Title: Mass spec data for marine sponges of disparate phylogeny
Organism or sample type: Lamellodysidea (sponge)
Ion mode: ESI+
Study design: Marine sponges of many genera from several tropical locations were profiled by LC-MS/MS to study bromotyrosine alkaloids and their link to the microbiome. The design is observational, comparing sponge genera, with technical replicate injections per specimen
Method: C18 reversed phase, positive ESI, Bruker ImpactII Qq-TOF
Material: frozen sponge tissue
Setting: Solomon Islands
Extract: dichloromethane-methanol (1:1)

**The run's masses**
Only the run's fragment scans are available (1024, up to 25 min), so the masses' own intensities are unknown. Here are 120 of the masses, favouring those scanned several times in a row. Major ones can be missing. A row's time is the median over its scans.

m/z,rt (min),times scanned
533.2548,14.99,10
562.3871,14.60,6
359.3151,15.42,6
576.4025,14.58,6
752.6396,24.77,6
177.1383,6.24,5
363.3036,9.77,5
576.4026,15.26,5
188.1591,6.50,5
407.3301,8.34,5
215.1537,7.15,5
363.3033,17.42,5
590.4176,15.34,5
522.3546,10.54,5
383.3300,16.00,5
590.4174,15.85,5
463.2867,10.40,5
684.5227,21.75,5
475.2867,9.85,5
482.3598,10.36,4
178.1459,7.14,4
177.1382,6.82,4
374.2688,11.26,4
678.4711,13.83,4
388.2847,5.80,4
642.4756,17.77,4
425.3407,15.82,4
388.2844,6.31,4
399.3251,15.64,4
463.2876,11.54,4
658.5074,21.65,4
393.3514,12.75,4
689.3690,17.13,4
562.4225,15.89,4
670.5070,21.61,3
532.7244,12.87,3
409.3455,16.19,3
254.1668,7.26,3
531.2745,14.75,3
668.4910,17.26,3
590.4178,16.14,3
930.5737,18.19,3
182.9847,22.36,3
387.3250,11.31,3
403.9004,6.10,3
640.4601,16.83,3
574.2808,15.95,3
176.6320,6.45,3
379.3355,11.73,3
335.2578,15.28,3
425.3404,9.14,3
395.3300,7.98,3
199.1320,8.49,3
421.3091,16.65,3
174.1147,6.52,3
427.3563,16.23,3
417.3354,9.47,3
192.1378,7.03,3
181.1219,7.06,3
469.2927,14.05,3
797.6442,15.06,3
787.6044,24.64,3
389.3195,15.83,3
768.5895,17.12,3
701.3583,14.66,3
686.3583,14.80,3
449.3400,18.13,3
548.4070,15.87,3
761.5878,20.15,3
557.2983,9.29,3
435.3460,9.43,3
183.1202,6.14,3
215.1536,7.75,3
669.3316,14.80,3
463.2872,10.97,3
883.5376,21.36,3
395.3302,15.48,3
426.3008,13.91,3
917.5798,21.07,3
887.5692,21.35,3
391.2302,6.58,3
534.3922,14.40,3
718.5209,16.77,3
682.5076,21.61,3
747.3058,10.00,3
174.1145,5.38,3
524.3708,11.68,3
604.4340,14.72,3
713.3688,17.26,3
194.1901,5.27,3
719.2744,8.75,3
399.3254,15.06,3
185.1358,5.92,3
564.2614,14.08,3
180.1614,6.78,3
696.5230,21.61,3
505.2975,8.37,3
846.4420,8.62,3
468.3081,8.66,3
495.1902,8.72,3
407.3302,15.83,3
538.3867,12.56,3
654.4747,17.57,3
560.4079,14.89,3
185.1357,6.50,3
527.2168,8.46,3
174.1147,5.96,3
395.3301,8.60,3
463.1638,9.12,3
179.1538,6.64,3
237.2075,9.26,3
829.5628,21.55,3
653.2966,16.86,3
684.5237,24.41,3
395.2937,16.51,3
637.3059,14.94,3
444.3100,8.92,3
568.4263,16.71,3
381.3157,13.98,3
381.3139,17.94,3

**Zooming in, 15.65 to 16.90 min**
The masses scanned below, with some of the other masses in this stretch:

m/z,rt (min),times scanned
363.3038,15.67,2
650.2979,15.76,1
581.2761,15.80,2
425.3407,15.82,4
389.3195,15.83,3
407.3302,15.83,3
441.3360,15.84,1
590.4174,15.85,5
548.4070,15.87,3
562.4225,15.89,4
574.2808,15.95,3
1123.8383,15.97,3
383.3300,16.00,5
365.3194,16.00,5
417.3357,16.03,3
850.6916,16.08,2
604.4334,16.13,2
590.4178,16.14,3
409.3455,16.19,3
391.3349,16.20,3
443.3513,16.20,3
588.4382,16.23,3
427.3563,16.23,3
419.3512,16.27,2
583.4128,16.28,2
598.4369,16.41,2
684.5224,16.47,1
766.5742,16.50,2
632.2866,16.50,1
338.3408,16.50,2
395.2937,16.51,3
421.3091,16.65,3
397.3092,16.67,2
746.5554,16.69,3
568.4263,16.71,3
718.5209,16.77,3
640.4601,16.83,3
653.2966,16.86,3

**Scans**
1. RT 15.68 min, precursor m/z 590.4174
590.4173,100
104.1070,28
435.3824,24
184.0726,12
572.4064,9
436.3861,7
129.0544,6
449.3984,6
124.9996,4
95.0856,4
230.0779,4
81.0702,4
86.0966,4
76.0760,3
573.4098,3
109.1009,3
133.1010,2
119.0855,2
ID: Composition C31H61NO7P+; not identified further. Estimated probability 0.99. Likely class: Glycerophospholipids.
Peaks: 76.0760 C3H10NO+; 81.0702 C6H9+; 86.0966 C5H12N+; 95.0856 C7H11+; 104.1070 C5H14NO+; 109.1009 C8H13+; 119.0855 C9H11+; 124.9996 C2H6O4P+; 129.0544 C6H9O3+; 133.1010 C10H13+; 184.0726 C5H15NO4P+; 230.0779 C6H17NO6P+; 435.3824 C28H51O3+; 449.3984 C29H53O3+; 572.4064 C31H59NO6P+ (loss of H2O); 590.4173 C31H61NO7P+ (precursor)

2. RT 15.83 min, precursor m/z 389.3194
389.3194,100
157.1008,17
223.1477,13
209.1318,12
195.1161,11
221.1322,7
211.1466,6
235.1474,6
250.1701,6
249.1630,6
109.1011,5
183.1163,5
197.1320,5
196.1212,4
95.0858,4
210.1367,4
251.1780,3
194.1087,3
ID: Tentative composition C29H41+. May be an in-source fragment. Estimated probability 0.81.
Peaks: 95.0858 C7H11+; 109.1011 C8H13+; 157.1008 C12H13+; 183.1163 C14H15+; 194.1087 C15H14+•; 195.1161 C15H15+; 197.1320 C15H17+; 209.1318 C16H17+; 221.1322 C17H17+; 223.1477 C17H19+; 235.1474 C18H19+; 249.1630 C19H21+; 250.1701 C19H22+•; 251.1780 C19H23+; 389.3194 C29H41+ (precursor)

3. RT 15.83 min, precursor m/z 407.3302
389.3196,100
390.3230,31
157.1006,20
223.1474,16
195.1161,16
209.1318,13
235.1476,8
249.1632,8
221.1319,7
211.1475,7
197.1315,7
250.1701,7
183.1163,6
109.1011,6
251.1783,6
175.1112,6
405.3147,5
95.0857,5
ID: Tentative composition C29H43O+. Estimated probability 0.78.
Peaks: 95.0857 C7H11+; 109.1011 C8H13+; 157.1006 C12H13+; 175.1112 C12H15O+; 183.1163 C14H15+; 195.1161 C15H15+; 197.1315 C15H17+; 209.1318 C16H17+; 211.1475 C16H19+; 221.1319 C17H17+; 223.1474 C17H19+; 235.1476 C18H19+; 249.1632 C19H21+; 251.1783 C19H23+; 389.3196 C29H41+ (loss of H2O)

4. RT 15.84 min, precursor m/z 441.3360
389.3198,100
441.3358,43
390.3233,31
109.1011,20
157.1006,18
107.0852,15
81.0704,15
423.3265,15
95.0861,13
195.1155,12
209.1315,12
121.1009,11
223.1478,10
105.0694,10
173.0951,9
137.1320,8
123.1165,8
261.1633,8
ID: Composition C29H45O3+; not identified further. Estimated probability 0.99.
Peaks: 81.0704 C6H9+; 95.0861 C7H11+; 105.0694 C8H9+; 107.0852 C8H11+; 109.1011 C8H13+; 121.1009 C9H13+; 123.1165 C9H15+; 137.1320 C10H17+; 157.1006 C12H13+; 173.0951 C12H13O+; 195.1155 C15H15+; 209.1315 C16H17+; 223.1478 C17H19+; 423.3265 C29H43O2+ (loss of H2O); 441.3358 C29H45O3+ (precursor)

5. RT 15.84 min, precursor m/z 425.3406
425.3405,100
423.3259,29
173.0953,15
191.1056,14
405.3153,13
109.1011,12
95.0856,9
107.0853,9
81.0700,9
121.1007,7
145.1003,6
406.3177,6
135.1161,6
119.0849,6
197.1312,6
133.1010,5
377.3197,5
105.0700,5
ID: Ion C29H45O2+, likely [M+H]+ of C29H44O2; structure open. Estimated probability 0.77. Likely class: Steroids and steroid derivatives.
Peaks: 81.0700 C6H9+; 95.0856 C7H11+; 105.0700 C8H9+; 107.0853 C8H11+; 109.1011 C8H13+; 119.0849 C9H11+; 121.1007 C9H13+; 133.1010 C10H13+; 135.1161 C10H15+; 145.1003 C11H13+; 173.0953 C12H13O+; 191.1056 C12H15O2+; 197.1312 C15H17+; 377.3197 C28H41+ (loss of CH4O2); 425.3405 C29H45O2+ (precursor)

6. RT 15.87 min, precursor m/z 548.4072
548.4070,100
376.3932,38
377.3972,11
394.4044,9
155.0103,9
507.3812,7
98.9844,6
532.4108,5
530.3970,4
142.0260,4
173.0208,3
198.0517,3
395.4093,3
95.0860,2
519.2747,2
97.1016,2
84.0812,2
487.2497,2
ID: Likely the lipid LPE O-24:2 (C29H58NO6P, [M+H]+). Estimated probability 0.78.
Peaks: 84.0812 C5H10N+; 95.0860 C7H11+; 97.1016 C7H13+; 98.9844 H4O4P+; 142.0260 C2H9NO4P+; 155.0103 C3H8O5P+; 173.0208 C3H10O6P+; 198.0517 C5H13NO5P+; 376.3932 C26H50N+; 394.4044 C26H52NO+; 507.3812 C27H56O6P+ (loss of C2H3N); 530.3970 C29H57NO5P+ (loss of H2O); 548.4070 C29H59NO6P+ (precursor)

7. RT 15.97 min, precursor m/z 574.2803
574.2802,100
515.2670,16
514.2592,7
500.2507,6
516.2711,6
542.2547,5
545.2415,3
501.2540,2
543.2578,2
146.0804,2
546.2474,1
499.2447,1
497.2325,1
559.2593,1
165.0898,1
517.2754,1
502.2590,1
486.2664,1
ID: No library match. No formula scored well. Neutral losses: CH4O to 542.2547, C2H4O2 to 514.2592. By mass alone: 146.0804 C6H12NO3+.

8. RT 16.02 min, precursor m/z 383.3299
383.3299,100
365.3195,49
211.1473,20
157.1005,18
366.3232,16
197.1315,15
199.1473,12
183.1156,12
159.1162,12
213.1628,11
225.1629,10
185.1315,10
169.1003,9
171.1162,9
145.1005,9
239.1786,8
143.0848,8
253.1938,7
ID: Composition C27H43O+; not identified further. Estimated probability 1.00.
Peaks: 143.0848 C11H11+; 145.1005 C11H13+; 157.1005 C12H13+; 159.1162 C12H15+; 169.1003 C13H13+; 171.1162 C13H15+; 183.1156 C14H15+; 185.1315 C14H17+; 197.1315 C15H17+; 199.1473 C15H19+; 211.1473 C16H19+; 213.1628 C16H21+; 225.1629 C17H21+; 239.1786 C18H23+; 253.1938 C19H25+; 365.3195 C27H41+ (loss of H2O); 383.3299 C27H43O+ (precursor)

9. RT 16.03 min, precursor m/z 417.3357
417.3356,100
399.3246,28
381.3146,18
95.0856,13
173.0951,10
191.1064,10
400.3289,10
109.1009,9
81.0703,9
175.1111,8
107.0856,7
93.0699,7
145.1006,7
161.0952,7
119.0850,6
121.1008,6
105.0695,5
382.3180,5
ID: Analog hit: cholestan-6-oxo-3,5-diol (LMST01010126) | CC(C)CCCC(C)C1CCC2C3CC(=O)C4(O)CC(O)CCC4(C)C3CCC12C | [M+H-H2O]+ | delta +15.9949 | +O. That gives C27H45O3+. The link is tentative.
Peaks: 81.0703 C6H9+; 93.0699 C7H9+; 95.0856 C7H11+; 105.0695 C8H9+; 107.0856 C8H11+; 109.1009 C8H13+; 119.0850 C9H11+; 121.1008 C9H13+; 145.1006 C11H13+; 161.0952 C11H13O+; 173.0951 C12H13O+; 175.1111 C12H15O+; 191.1064 C12H15O2+; 381.3146 C27H41O+ (loss of 2 H2O); 399.3246 C27H43O2+ (loss of H2O); 417.3356 C27H45O3+ (precursor)

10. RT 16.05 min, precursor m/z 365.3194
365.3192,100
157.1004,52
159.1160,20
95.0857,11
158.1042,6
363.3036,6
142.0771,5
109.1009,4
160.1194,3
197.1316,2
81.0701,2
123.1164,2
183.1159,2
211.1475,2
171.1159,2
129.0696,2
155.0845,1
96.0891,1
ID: Tentative composition C27H41+. Estimated probability 0.78.
Peaks: 81.0701 C6H9+; 95.0857 C7H11+; 109.1009 C8H13+; 123.1164 C9H15+; 157.1004 C12H13+; 159.1160 C12H15+; 183.1159 C14H15+; 197.1316 C15H17+; 365.3192 C27H41+ (precursor)

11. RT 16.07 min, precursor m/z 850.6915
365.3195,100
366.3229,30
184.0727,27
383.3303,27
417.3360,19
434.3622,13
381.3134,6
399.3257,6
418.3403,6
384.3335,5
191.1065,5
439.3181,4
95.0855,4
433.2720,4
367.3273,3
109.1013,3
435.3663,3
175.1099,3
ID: Tentative composition C54H92NO6+. Another ion of the same compound would help confirm this. Estimated probability 0.77.
Peaks: 191.1065 C12H15O2+; 365.3195 C27H41+; 381.3134 C27H41O+; 383.3303 C27H43O+; 399.3257 C27H43O2+; 417.3360 C27H45O3+; 434.3622 C27H48NO3+; 439.3181 C29H43O3+

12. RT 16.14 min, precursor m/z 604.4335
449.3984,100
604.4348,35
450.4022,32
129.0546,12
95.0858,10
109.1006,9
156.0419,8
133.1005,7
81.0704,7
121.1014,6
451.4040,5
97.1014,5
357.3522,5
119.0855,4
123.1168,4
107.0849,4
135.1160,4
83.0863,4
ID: Tentative composition C32H63NO7P+. Estimated probability 0.84.
Peaks: 81.0704 C6H9+; 95.0858 C7H11+; 97.1014 C7H13+; 107.0849 C8H11+; 109.1006 C8H13+; 119.0855 C9H11+; 121.1014 C9H13+; 123.1168 C9H15+; 129.0546 C6H9O3+; 133.1005 C10H13+; 135.1160 C10H15+; 156.0419 C3H11NO4P+; 357.3522 C26H45+; 449.3984 C29H53O3+; 604.4348 C32H63NO7P+ (precursor)

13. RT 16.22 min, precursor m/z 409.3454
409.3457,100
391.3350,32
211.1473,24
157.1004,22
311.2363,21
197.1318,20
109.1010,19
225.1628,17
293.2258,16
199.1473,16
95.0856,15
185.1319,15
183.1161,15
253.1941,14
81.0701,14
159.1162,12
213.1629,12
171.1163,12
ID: Tentative composition C29H45O+. Estimated probability 0.81. Likely class: Steroids and steroid derivatives.
Peaks: 81.0701 C6H9+; 95.0856 C7H11+; 109.1010 C8H13+; 157.1004 C12H13+; 159.1162 C12H15+; 171.1163 C13H15+; 183.1161 C14H15+; 185.1319 C14H17+; 197.1318 C15H17+; 199.1473 C15H19+; 211.1473 C16H19+; 213.1629 C16H21+; 225.1628 C17H21+; 253.1941 C19H25+; 293.2258 C22H29+; 311.2363 C22H31O+ (loss of C7H14); 391.3350 C29H43+ (loss of H2O); 409.3457 C29H45O+ (precursor)

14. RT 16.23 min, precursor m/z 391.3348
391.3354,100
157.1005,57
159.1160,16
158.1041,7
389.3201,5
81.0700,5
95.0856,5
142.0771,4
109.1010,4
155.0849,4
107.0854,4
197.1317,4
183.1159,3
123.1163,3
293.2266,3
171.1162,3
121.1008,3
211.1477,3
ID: Tentative composition C29H43+. Another ion of the same compound would help confirm this. Estimated probability 0.77.
Peaks: 81.0700 C6H9+; 95.0856 C7H11+; 107.0854 C8H11+; 109.1010 C8H13+; 121.1008 C9H13+; 123.1163 C9H15+; 155.0849 C12H11+; 157.1005 C12H13+; 159.1160 C12H15+; 171.1162 C13H15+; 183.1159 C14H15+; 197.1317 C15H17+; 211.1477 C16H19+; 293.2266 C22H29+ (loss of C7H14); 391.3354 C29H43+ (precursor)

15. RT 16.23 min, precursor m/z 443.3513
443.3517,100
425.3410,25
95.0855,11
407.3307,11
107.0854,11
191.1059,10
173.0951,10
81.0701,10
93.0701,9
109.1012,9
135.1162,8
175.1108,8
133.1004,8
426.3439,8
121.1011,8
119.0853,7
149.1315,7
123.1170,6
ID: Level 3: related to the [M+H]+ ion of Ergosterol peroxide, CC(C)C(C)C=CC(C)C1CCC2C1(C)CCC1C23C=CC2(CC(O)CCC12C)OO3, with +CH2 (+14.0157 Da). That gives C29H46O3 ([M+H]+). Probably one more CH2 (methylated form or homolog); the site is not known. The formula is firmer than the structure.
Peaks: 81.0701 C6H9+; 93.0701 C7H9+; 95.0855 C7H11+; 107.0854 C8H11+; 109.1012 C8H13+; 119.0853 C9H11+; 121.1011 C9H13+; 123.1170 C9H15+; 133.1004 C10H13+; 135.1162 C10H15+; 149.1315 C11H17+; 173.0951 C12H13O+; 175.1108 C12H15O+; 191.1059 C12H15O2+; 407.3307 C29H43O+ (loss of 2 H2O); 425.3410 C29H45O2+ (loss of H2O); 443.3517 C29H47O3+ (precursor)

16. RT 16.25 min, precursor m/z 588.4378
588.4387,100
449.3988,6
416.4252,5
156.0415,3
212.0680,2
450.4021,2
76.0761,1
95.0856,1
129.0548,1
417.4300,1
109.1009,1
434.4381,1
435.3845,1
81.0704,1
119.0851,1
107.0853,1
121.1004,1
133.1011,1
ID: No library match. No formula scored well. By mass alone: 133.1011 C10H13+, 129.0548 C6H9O3+, 121.1004 C9H13+, 119.0851 C9H11+, 109.1009 C8H13+, 107.0853 C8H11+, 95.0856 C7H11+, 81.0704 C6H9+, 76.0761 C3H10NO+.

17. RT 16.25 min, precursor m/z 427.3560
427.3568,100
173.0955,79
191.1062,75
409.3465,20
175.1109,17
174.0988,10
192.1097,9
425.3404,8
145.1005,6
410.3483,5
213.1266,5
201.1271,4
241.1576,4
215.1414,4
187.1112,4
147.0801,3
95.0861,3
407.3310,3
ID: Ion C29H47O2+, likely [M+H]+ of C29H46O2; structure open. Estimated probability 0.96.
Ranked candidates for C29H46O2 [M+H]+: CCC(CCC(C)C1CCC2C3=C(CCC21C)C1(C)CCC(O)CC1=CC3=O)C(C)C (31%); something else (69%)
Peaks: 145.1005 C11H13+; 147.0801 C10H11O+; 173.0955 C12H13O+; 175.1109 C12H15O+; 187.1112 C13H15O+; 191.1062 C12H15O2+; 201.1271 C14H17O+; 213.1266 C15H17O+; 241.1576 C17H21O+; 409.3465 C29H45O+ (loss of H2O); 427.3568 C29H47O2+ (precursor)

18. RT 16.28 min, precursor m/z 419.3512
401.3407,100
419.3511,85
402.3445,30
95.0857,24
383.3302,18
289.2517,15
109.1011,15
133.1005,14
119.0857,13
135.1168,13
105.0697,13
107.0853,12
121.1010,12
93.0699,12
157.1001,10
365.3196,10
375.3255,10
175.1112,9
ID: Ion C27H47O3+, likely [M+H]+ of C27H46O3; structure open. Estimated probability 0.89.
Peaks: 93.0699 C7H9+; 95.0857 C7H11+; 105.0697 C8H9+; 107.0853 C8H11+; 109.1011 C8H13+; 119.0857 C9H11+; 121.1010 C9H13+; 133.1005 C10H13+; 135.1168 C10H15+; 157.1001 C12H13+; 175.1112 C12H15O+; 289.2517 C20H33O+; 365.3196 C27H41+ (loss of 3 H2O); 375.3255 C25H43O2+ (loss of C2H4O); 383.3302 C27H43O+ (loss of 2 H2O); 401.3407 C27H45O2+ (loss of H2O); 419.3511 C27H47O3+ (precursor)

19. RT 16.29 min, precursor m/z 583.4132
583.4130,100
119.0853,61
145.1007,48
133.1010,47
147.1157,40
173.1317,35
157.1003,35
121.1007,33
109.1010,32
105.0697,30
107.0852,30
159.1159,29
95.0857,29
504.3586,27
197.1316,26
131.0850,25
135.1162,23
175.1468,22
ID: Tentative composition C40H55O3+. Estimated probability 0.57.
Ranked candidates for C40H54O3 [M+H]+: Adonixanthin, CC(C=CC=C(C)C=CC1=C(C)CC(O)CC1(C)C)=CC=CC=C(C)C=CC=C(C)C=CC1=C(C)C(=O)C(O)CC1(C)C (13%); something else (87%)
Peaks: 95.0857 C7H11+; 105.0697 C8H9+; 107.0852 C8H11+; 109.1010 C8H13+; 119.0853 C9H11+; 121.1007 C9H13+; 131.0850 C10H11+; 133.1010 C10H13+; 135.1162 C10H15+; 145.1007 C11H13+; 147.1157 C11H15+; 157.1003 C12H13+; 159.1159 C12H15+; 173.1317 C13H17+; 197.1316 C15H17+; 504.3586 C34H48O3+•; 583.4130 C40H55O3+ (precursor)

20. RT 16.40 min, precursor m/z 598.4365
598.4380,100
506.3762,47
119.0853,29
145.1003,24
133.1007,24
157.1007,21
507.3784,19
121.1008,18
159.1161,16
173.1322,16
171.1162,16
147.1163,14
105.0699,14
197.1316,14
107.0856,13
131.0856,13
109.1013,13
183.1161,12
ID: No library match. No formula scored well. By mass alone: 173.1322 C13H17+, 171.1162 C13H15+, 159.1161 C12H15+, 157.1007 C12H13+, 147.1163 C11H15+, 145.1003 C11H13+, 133.1007 C10H13+, 131.0856 C10H11+, 121.1008 C9H13+, 119.0853 C9H11+, 109.1013 C8H13+, 107.0856 C8H11+, 105.0699 C8H9+.

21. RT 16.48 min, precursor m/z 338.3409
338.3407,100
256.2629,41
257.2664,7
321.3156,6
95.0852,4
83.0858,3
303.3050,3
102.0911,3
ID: Likely N-cyclohexylhexadecanamide, CCCCCCCCCCCCCCCC(=O)NC1CCCCC1 or a close isomer (C22H43NO, [M+H]+). Estimated probability 0.73. Likely class: Fatty Acyls.
Peaks: 83.0858 C6H11+; 95.0852 C7H11+; 102.0911 C5H12NO+; 256.2629 C16H34NO+ (loss of C6H10); 303.3050 C22H39+ (loss of H2O + NH3); 321.3156 C22H41O+ (loss of NH3); 338.3407 C22H44NO+ (precursor)

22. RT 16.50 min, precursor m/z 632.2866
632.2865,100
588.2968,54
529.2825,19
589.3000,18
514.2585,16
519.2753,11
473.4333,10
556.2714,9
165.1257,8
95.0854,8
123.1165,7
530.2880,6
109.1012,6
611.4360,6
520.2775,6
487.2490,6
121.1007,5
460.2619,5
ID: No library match. No formula scored well. Neutral losses: CO2 to 588.2968. By mass alone: 123.1165 C9H15+, 121.1007 C9H13+, 109.1012 C8H13+, 95.0854 C7H11+.

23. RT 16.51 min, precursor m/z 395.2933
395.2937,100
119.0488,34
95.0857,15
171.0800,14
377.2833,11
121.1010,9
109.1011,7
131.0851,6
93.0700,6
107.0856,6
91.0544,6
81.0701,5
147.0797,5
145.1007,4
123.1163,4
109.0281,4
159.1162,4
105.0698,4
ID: Level 4: C27H39O2+.
Peaks: 81.0701 C6H9+; 91.0544 C7H7+; 93.0700 C7H9+; 95.0857 C7H11+; 105.0698 C8H9+; 107.0856 C8H11+; 109.0281 C6H5O2+; 109.1011 C8H13+; 119.0488 C8H7O+; 121.1010 C9H13+; 123.1163 C9H15+; 131.0851 C10H11+; 145.1007 C11H13+; 147.0797 C10H11O+; 159.1162 C12H15+; 171.0800 C12H11O+; 377.2833 C27H37O+ (loss of H2O); 395.2937 C27H39O2+ (precursor)

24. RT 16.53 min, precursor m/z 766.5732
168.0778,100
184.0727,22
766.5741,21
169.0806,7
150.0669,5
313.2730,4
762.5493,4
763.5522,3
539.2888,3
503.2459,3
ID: Composition C44H81NO7P+; not identified further. Estimated probability 0.99.
Peaks: 168.0778 C5H15NO3P+; 184.0727 C5H15NO4P+; 313.2730 C19H37O3+; 766.5741 C44H81NO7P+ (precursor)

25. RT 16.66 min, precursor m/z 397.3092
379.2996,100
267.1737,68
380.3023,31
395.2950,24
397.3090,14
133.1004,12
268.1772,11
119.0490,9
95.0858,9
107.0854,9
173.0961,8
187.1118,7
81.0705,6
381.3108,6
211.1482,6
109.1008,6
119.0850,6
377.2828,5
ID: Composition C27H41O2+; not identified further. Estimated probability 0.98. Likely class: Steroids and steroid derivatives.
Peaks: 81.0705 C6H9+; 95.0858 C7H11+; 107.0854 C8H11+; 109.1008 C8H13+; 119.0490 C8H7O+; 119.0850 C9H11+; 133.1004 C10H13+; 173.0961 C12H13O+; 187.1118 C13H15O+; 211.1482 C16H19+; 267.1737 C19H23O+; 379.2996 C27H39O+ (loss of H2O); 397.3090 C27H41O2+ (precursor)

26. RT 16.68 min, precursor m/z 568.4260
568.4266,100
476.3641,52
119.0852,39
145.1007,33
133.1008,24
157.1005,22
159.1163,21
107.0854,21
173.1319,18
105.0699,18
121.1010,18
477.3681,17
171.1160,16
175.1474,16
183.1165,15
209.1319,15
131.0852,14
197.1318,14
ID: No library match. Tentative formulas, best first: C38H54N3O+ 0.10. By mass alone: 173.1319 C13H17+, 171.1160 C13H15+, 159.1163 C12H15+, 157.1005 C12H13+, 145.1007 C11H13+, 133.1008 C10H13+, 131.0852 C10H11+, 121.1010 C9H13+, 119.0852 C9H11+, 107.0854 C8H11+, 105.0699 C8H9+.

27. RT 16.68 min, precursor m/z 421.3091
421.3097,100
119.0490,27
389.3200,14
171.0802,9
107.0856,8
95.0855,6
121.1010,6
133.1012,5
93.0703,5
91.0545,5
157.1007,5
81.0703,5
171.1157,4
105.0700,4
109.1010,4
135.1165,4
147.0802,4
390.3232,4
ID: Composition C29H41O2+; not identified further. Estimated probability 0.96.
Peaks: 81.0703 C6H9+; 91.0545 C7H7+; 93.0703 C7H9+; 95.0855 C7H11+; 105.0700 C8H9+; 107.0856 C8H11+; 109.1010 C8H13+; 119.0490 C8H7O+; 121.1010 C9H13+; 133.1012 C10H13+; 135.1165 C10H15+; 147.0802 C10H11O+; 157.1007 C12H13+; 171.0802 C12H11O+; 171.1157 C13H15+; 421.3097 C29H41O2+ (precursor)

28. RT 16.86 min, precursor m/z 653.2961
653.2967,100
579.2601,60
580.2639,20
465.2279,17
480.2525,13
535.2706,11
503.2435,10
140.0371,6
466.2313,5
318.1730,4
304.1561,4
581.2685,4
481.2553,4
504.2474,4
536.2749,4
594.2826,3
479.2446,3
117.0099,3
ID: Ion C37H41N4O7+, likely [M+H]+ of C37H40N4O7; structure open. Estimated probability 0.76.
Ranked candidates for C37H40N4O7 [M+H]+: C=Cc1c2[nH]c(c1C)C=C1N=C(C(=C(O)C(=O)OC)C3=NC(=CC4=NC(=C2)C(C)=C4CC)C(C)=C3C(=O)OC)C(CCC(=O)OC)C1C (13%); something else (87%)
Peaks: 480.2525 C32H34NO3+; 579.2601 C34H35N4O5+ (loss of C3H6O2); 653.2967 C37H41N4O7+ (precursor)

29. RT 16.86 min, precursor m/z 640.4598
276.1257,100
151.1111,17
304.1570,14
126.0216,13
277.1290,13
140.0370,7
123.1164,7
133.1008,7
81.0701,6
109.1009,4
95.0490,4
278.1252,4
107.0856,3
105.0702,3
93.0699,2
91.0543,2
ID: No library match. No formula scored well. By mass alone: 133.1008 C10H13+, 123.1164 C9H15+, 81.0701 C6H9+.

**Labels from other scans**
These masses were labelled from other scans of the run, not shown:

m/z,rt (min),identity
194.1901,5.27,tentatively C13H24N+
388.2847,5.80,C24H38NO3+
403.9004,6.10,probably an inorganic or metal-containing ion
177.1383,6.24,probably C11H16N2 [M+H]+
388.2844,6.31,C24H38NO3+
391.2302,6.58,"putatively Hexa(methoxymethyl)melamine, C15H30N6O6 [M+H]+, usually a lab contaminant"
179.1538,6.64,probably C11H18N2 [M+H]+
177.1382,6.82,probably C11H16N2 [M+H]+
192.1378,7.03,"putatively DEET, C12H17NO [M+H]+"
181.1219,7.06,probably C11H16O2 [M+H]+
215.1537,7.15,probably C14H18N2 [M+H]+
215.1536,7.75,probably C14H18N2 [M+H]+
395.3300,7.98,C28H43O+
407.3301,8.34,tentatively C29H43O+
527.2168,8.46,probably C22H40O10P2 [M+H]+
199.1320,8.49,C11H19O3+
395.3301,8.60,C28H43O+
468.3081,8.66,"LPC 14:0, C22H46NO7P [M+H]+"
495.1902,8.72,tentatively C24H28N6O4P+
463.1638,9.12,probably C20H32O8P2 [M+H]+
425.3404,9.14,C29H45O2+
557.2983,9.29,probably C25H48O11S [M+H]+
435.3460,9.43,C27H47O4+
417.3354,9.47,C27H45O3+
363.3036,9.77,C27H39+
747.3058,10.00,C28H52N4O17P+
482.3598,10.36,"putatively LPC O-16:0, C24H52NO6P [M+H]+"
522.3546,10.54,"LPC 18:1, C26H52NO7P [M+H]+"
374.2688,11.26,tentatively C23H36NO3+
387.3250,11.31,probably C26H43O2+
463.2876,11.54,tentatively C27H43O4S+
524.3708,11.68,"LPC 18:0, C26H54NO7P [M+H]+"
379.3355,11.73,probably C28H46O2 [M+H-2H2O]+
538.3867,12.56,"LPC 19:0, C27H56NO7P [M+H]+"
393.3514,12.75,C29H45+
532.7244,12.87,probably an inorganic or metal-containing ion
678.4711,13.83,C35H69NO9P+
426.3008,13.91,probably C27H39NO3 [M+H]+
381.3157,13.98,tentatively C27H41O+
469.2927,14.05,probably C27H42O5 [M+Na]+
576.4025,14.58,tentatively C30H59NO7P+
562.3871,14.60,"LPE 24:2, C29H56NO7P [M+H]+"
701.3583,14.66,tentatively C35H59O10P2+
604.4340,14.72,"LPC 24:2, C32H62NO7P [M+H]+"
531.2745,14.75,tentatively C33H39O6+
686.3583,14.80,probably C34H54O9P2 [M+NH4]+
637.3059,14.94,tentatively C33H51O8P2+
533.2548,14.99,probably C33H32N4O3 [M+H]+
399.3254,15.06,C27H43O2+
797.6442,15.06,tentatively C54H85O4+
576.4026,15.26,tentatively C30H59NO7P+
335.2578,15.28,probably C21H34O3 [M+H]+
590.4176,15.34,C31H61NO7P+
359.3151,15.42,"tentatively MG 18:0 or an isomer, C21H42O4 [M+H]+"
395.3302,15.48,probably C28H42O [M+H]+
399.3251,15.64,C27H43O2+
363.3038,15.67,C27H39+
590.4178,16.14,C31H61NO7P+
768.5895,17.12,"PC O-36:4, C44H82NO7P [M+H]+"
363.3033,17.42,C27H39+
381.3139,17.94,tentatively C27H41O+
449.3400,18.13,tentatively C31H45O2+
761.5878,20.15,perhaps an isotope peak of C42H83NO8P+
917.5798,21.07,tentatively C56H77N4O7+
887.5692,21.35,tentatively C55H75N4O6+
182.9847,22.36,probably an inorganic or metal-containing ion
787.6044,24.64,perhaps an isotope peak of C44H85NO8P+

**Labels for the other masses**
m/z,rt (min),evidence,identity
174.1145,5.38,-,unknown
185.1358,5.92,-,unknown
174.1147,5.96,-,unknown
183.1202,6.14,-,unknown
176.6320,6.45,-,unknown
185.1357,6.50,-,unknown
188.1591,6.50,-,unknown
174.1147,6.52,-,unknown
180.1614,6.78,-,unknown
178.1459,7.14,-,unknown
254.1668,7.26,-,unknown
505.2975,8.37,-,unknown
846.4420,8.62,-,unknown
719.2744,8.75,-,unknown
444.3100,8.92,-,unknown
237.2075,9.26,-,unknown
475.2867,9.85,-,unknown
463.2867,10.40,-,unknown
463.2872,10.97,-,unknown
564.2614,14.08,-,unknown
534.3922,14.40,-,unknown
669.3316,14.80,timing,probably [M+H]+ of the molecule that gives 686.3583 (C34H54O9P2)
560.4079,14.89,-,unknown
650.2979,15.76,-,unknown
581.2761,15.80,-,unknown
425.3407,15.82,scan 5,probably C29H44O2 [M+H]+
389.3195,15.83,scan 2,tentatively C29H41+
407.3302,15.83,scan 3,tentatively C29H43O+
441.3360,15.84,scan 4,C29H45O3+
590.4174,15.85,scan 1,C31H61NO7P+
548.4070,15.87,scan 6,"likely LPE O-24:2, C29H58NO6P [M+H]+"
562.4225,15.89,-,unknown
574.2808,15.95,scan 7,unknown
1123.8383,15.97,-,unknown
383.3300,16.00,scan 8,C27H43O+
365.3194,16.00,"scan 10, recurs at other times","tentatively C27H41+ (perhaps background, or a peak's tail)"
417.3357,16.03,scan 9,C27H45O3+
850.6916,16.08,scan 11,tentatively C54H92NO6+
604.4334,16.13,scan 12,tentatively C32H63NO7P+
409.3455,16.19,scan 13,tentatively C29H45O+
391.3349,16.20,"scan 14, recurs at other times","tentatively C29H43+ (perhaps background, or a peak's tail)"
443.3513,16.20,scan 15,probably C29H46O3 [M+H]+
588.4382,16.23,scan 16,unknown
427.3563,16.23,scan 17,probably C29H46O2 [M+H]+
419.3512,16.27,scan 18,probably C27H46O3 [M+H]+
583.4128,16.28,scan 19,tentatively C40H55O3+
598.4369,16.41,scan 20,unknown
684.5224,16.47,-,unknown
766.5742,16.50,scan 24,C44H81NO7P+
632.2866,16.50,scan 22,unknown
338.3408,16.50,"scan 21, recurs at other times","likely N-cyclohexylhexadecanamide or an isomer, C22H43NO [M+H]+, usually a lab contaminant (perhaps background, or a peak's tail)"
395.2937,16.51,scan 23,C27H39O2+
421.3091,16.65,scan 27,C29H41O2+
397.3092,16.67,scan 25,C27H41O2+
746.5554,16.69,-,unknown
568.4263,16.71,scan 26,unknown
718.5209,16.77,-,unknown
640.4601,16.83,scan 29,unknown
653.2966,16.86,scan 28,probably C37H40N4O7 [M+H]+
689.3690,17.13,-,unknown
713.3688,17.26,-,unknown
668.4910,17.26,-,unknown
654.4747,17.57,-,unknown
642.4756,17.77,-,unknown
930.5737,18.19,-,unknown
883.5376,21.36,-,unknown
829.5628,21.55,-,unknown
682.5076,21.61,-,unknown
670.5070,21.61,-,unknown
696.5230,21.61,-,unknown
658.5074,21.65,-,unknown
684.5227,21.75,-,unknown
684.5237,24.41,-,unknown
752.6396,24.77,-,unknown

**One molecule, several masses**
- At 14.80 min, 2 masses probably come from one molecule, C34H54O9P2: 686.3583 [M+NH4]+ and 669.3316 [M+H]+.